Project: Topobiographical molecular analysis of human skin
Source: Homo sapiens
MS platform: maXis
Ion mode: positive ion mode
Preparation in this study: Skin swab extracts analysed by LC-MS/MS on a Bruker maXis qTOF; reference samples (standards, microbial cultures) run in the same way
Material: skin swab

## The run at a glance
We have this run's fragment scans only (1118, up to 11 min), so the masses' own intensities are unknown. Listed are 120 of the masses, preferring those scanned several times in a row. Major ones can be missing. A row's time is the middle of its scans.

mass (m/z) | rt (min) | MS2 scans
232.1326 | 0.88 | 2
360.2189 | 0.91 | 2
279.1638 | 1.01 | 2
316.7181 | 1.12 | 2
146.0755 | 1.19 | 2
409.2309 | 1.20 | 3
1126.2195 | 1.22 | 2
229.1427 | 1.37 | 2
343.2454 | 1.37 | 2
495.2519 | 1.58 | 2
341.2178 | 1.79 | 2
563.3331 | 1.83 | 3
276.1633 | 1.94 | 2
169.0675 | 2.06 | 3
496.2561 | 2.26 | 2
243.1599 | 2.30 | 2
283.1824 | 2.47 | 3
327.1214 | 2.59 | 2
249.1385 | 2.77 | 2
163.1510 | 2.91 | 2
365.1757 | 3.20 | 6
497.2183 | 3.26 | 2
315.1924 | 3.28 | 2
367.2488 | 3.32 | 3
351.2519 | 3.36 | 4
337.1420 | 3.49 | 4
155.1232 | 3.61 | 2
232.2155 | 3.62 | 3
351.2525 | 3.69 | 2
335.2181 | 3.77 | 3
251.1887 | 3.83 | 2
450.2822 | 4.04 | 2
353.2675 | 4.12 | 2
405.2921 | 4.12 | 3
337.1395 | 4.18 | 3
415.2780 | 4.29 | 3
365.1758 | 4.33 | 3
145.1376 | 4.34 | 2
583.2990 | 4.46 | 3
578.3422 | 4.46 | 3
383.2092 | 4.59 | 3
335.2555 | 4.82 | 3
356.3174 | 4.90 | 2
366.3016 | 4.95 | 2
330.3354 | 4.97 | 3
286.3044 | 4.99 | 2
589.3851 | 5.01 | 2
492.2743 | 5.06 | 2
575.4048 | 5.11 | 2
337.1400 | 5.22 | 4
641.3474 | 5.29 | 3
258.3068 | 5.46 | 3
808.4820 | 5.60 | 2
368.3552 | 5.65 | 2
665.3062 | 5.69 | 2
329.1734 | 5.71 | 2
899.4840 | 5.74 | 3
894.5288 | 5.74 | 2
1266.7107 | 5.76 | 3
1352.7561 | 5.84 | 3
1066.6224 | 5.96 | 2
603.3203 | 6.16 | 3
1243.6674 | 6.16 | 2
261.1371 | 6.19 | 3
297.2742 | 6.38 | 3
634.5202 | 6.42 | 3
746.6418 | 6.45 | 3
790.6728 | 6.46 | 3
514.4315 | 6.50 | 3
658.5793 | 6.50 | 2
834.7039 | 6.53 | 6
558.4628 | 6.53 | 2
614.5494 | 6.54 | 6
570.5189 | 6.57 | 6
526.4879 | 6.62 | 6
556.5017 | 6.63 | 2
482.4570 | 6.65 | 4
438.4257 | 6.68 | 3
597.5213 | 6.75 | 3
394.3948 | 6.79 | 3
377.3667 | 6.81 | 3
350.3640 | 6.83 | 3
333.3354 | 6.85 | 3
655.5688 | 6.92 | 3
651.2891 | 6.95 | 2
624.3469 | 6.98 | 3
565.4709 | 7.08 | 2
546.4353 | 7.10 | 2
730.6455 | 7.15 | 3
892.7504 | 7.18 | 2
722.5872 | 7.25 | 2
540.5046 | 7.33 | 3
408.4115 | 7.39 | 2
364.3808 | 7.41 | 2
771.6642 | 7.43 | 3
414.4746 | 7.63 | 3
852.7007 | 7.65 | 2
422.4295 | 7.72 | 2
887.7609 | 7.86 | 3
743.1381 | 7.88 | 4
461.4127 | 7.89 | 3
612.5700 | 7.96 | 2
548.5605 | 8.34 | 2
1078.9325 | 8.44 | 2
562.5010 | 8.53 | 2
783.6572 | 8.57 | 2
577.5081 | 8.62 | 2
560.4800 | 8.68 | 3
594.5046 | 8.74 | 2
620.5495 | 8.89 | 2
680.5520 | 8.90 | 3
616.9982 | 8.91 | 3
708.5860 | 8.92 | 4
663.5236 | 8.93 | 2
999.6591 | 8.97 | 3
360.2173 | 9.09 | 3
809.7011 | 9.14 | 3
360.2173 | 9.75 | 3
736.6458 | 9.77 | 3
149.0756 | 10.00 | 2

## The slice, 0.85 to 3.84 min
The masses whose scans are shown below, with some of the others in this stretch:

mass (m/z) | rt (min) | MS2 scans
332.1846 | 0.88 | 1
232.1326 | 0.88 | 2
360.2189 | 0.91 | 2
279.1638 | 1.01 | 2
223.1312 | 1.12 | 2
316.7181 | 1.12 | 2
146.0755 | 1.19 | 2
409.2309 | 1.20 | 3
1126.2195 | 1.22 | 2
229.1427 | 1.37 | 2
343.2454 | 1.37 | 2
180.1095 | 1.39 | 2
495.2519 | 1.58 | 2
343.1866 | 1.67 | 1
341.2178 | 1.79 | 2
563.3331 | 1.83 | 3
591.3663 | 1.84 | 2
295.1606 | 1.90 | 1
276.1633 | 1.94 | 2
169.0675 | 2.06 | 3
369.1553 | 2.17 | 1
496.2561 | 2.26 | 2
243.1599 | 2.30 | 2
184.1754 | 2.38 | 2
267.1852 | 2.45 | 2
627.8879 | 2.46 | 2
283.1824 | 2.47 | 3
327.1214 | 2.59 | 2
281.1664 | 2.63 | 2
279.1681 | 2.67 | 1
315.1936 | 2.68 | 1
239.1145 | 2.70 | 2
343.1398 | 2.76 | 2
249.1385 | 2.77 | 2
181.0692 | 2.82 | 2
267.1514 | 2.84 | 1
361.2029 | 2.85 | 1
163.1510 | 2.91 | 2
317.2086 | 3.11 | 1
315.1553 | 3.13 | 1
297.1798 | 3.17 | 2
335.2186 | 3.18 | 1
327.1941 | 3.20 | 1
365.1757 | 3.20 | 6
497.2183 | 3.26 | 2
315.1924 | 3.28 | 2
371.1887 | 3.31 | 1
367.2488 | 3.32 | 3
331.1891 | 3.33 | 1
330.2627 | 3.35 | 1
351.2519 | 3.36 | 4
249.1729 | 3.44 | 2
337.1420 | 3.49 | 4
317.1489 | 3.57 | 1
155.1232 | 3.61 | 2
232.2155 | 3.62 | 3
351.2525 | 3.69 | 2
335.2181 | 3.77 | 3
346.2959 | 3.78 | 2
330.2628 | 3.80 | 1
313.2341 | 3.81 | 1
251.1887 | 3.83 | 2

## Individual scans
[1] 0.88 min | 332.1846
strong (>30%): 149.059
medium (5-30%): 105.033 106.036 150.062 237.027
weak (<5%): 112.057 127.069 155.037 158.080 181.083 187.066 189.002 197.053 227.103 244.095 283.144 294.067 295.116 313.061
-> Tentative composition C19H26NO4+. This scan alone may not settle the call.
Fragment ions: 105.033: C7H5O+; 149.059: C9H9O2+

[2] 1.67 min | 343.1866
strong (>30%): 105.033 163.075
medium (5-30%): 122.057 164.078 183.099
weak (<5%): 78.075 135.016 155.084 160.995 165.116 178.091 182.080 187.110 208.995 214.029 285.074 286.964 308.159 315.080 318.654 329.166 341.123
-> Tentative composition C21H27O4+. This scan alone may not settle the call.
Fragment ions: 105.033: C7H5O+; 163.075: C10H11O2+; 183.099: C10H15O3+

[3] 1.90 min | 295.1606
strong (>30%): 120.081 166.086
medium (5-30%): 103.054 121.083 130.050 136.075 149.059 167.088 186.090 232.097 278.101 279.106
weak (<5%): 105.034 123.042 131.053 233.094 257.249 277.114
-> C15H23N2O4+; most likely C15H22N2O4 as [M+H]+. No structure assigned.
Fragment ions: 103.054: C8H7+; 120.081: C8H10N+; 130.050: C5H8NO3+; 136.075: C8H10NO+; 149.059: C9H9O2+; 166.086: C9H12NO2+; 186.090: C12H12NO+; 232.097: C13H14NO3+

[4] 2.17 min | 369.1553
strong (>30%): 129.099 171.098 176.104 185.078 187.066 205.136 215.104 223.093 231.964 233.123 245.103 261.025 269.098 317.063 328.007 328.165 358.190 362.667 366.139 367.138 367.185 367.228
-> Tentative composition C18H25O8+. This ion alone may not settle the call.

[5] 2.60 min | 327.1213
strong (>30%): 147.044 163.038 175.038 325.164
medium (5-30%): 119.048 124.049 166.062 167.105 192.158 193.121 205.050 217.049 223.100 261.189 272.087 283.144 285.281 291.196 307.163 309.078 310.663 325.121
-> Tentative composition C19H19O5+. This scan alone may not settle the call.
Fragment ions: 119.048: C8H7O+; 147.044: C9H7O2+; 163.038: C9H7O3+; 175.038: C10H7O3+; 205.050: C11H9O4+; 217.049: C12H9O4+

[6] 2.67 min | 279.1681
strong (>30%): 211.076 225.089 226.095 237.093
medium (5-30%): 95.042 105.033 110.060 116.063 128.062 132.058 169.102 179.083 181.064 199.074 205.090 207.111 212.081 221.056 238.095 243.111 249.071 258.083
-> Tentative composition C15H23N2O3+. This scan alone may not settle the call. Some main peaks are unassigned, so the spectrum may be mixed.

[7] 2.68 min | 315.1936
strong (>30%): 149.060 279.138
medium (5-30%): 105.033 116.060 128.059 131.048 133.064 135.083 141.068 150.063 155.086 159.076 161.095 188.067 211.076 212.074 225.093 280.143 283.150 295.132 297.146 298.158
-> Probably not a sample metabolite as such: calcium adduct ion, CaC12H32N2O3Na+.

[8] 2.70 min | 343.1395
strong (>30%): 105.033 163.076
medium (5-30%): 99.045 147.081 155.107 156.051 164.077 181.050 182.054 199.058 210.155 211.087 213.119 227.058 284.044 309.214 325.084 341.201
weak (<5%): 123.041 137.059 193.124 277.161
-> Tentative composition C17H19N4O4+. This scan alone may not settle the call.
Fragment ions: 105.033: C7H5O+; 123.041: C2H7N2O4+; 137.059: C8H9O2+; 147.081: C10H11O+; 155.107: C9H15O2+; 163.076: C10H11O2+; 211.087: C13H11N2O+

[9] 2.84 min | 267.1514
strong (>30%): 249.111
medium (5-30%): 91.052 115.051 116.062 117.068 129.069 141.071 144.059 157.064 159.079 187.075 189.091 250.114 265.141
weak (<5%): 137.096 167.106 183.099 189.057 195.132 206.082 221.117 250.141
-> Reads as metal adduct ion.

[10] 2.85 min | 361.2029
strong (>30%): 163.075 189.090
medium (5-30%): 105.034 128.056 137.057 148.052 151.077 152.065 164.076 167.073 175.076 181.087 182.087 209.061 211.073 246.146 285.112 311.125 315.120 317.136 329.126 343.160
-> Tentative composition C21H29O5+.
Fragment ions: 105.034: C7H5O+; 137.057: C8H9O2+; 163.075: C10H11O2+; 175.076: C11H11O2+; 189.090: C12H13O2+; 317.136: C18H21O5+ (C3H8 lost)

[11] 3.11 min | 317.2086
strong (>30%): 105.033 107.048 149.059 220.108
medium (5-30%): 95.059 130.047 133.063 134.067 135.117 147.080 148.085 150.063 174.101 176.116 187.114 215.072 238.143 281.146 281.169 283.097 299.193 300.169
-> Tentative composition C20H29O3+. This scan alone may not settle the call.
Ranked candidates for C20H28O3 [M+H]+: CC(C)c1cc(C=O)c(C2(C)CCCC(C)(C)C2C=O)cc1O, p=0.24; other, p=0.76
Fragment ions: 105.033: C7H5O+; 107.048: C7H7O+; 133.063: C9H9O+; 135.117: C10H15+; 147.080: C10H11O+; 149.059: C9H9O2+

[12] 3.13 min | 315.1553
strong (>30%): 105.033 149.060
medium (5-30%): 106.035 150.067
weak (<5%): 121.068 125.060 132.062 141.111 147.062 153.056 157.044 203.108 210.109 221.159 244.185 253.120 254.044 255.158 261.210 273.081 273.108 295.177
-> Tentative composition C17H24NaO4+.
Ranked candidates for C17H24O4 [M+Na]+: 2-octanoyloxyethyl benzoate, CCCCCCCC(=O)OCCOC(=O)c1ccccc1, p=0.19; 2-(2-ethylhexanoyloxy)ethyl benzoate, CCCCC(CC)C(=O)OCCOC(=O)c1ccccc1, p=0.05; other, p=0.76
Fragment ions: 105.033: C7H5O+; 149.060: C9H9O2+; 203.108: C13H15O2+; 273.108: C14H18NaO4+ (C3H6 lost)

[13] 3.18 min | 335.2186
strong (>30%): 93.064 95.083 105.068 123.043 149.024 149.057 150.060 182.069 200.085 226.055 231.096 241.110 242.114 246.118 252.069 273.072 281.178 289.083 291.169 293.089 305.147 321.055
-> Tentative composition C18H32NaO4+. This ion alone may not settle the call.

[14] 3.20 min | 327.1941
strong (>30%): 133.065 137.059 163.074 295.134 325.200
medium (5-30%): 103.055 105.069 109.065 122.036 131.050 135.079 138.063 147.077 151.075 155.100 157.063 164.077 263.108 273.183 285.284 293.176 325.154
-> Tentative composition C21H27O3+. This ion alone may not settle the call.
Fragment ions: 103.055: C8H7+; 105.069: C8H9+; 109.065: C7H9O+; 131.050: C9H7O+; 133.065: C9H9O+; 135.079: C9H11O+; 137.059: C8H9O2+; 151.075: C9H11O2+; 157.063: C11H9O+; 163.074: C10H11O2+; 273.183: C18H25O2+ (C3H2O lost)

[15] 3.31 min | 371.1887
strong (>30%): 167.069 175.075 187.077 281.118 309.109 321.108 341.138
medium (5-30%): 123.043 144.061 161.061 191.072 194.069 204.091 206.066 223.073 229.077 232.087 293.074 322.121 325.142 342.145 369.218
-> Tentative composition C22H27O5+. This scan alone may not settle the call.
Fragment ions: 123.043: C7H7O2+; 161.061: C10H9O2+; 167.069: C9H11O3+; 175.075: C11H11O2+; 223.073: C15H11O2+; 281.118: C18H17O3+ (C4H10O2 lost); 309.109: C19H17O4+; 325.142: C20H21O4+ (C2H6O lost); 341.138: C20H21O5+ (C2H6 lost)

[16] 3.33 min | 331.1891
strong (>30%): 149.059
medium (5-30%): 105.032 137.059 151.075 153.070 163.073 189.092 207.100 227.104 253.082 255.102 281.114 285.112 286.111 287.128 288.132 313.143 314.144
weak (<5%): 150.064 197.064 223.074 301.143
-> Tentative composition C20H27O4+. This scan alone may not settle the call.
Fragment ions: 105.032: C7H5O+; 137.059: C8H9O2+; 149.059: C9H9O2+; 151.075: C9H11O2+; 153.070: C12H9+; 163.073: C10H11O2+; 189.092: C12H13O2+; 207.100: C12H15O3+; 227.104: C15H15O2+; 287.128: C17H19O4+ (C3H8 lost); 301.143: C18H21O4+ (C2H6 lost)

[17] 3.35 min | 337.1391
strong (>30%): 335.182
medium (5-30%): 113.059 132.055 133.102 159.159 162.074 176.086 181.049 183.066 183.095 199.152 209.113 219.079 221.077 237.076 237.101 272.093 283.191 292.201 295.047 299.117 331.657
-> Tentative composition C19H22NaO4+. This ion alone may not settle the call.

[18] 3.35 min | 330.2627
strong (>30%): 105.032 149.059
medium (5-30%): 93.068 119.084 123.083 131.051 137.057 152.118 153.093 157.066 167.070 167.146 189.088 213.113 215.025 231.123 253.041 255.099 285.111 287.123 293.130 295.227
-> Tentative composition C18H36NO4+.
Fragment ions: 93.068: C7H9+; 105.032: C7H5O+; 119.084: C9H11+; 137.057: C8H9O2+; 149.059: C9H9O2+; 167.070: C9H11O3+; 295.227: C18H31O3+ (H2O + NH3 lost)

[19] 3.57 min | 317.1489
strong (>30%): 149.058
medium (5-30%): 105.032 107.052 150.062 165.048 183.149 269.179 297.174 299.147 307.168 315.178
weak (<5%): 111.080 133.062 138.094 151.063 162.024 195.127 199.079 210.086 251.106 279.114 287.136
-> C17H21N2O4+; most likely C17H20N2O4 as [M+H]+. No structure assigned. This scan alone may not settle the call.
Fragment ions: 105.032: C7H5O+; 111.080: C7H11O+; 133.062: C4H9N2O3+; 149.058: C9H9O2+; 287.136: C16H19N2O3+ (CH2O lost)

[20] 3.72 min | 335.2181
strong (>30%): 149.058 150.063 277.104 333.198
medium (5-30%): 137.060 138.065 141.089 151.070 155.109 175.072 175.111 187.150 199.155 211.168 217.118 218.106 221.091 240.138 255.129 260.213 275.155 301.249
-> Tentative composition C20H31O4+. This scan alone may not settle the call.

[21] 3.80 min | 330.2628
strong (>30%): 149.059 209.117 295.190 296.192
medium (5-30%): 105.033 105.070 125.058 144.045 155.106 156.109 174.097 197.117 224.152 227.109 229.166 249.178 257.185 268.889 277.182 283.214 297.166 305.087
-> Tentative composition C18H36NO4+. Some main peaks are unassigned, so the spectrum may be mixed.

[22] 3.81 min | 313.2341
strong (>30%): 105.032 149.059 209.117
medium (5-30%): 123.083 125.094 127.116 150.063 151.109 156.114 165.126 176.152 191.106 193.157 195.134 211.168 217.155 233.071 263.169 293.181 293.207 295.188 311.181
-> Tentative composition C18H33O4+. This scan alone may not settle the call.
Fragment ions: 105.032: C7H5O+; 125.094: C8H13O+; 149.059: C9H9O2+; 151.109: C10H15O+; 165.126: C11H17O+; 193.157: C13H21O+; 211.168: C13H23O2+; 217.155: C15H21O+

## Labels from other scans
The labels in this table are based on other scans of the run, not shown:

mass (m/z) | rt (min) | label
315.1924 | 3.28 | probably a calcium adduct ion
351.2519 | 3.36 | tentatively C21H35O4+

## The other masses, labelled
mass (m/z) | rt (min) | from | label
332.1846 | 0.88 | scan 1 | tentatively C19H26NO4+
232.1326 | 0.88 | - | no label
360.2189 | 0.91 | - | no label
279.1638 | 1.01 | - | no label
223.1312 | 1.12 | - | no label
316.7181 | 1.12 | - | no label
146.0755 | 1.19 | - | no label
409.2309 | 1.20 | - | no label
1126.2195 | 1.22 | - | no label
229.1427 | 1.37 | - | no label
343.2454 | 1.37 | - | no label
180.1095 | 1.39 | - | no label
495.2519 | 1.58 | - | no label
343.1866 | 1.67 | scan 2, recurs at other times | tentatively C21H27O4+ (perhaps background, or a peak's tail)
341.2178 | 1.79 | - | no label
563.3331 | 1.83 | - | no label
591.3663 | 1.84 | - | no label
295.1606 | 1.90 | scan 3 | probably C15H22N2O4 [M+H]+
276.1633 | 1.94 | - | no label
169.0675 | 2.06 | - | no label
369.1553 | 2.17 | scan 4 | tentatively C18H25O8+
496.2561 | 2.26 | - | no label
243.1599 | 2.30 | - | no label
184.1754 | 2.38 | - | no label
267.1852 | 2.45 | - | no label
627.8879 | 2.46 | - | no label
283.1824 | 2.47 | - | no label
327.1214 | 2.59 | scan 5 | tentatively C19H19O5+
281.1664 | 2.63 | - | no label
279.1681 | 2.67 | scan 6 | tentatively C15H23N2O3+ (the spectrum may be mixed)
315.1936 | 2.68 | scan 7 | probably a calcium adduct ion
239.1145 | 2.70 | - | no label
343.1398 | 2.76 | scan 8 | tentatively C17H19N4O4+
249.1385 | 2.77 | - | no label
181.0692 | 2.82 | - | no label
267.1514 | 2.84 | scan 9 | probably a metal adduct ion
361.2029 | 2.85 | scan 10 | tentatively C21H29O5+
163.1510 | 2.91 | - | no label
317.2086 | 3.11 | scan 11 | tentatively C20H29O3+
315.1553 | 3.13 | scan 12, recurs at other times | tentatively C17H24NaO4+ (perhaps background, or a peak's tail)
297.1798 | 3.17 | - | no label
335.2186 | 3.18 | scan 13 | tentatively C18H32NaO4+
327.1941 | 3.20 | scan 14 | tentatively C21H27O3+
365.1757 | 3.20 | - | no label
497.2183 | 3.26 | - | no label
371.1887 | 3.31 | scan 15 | tentatively C22H27O5+
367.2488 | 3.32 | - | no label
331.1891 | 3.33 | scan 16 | tentatively C20H27O4+
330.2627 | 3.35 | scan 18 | tentatively C18H36NO4+
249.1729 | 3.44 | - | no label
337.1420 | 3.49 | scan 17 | tentatively C19H22NaO4+
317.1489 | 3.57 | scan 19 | probably C17H20N2O4 [M+H]+
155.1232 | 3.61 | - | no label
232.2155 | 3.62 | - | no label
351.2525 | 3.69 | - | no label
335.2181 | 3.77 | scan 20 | tentatively C20H31O4+
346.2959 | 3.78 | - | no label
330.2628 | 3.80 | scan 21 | tentatively C18H36NO4+ (the spectrum may be mixed)
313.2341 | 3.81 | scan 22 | tentatively C18H33O4+
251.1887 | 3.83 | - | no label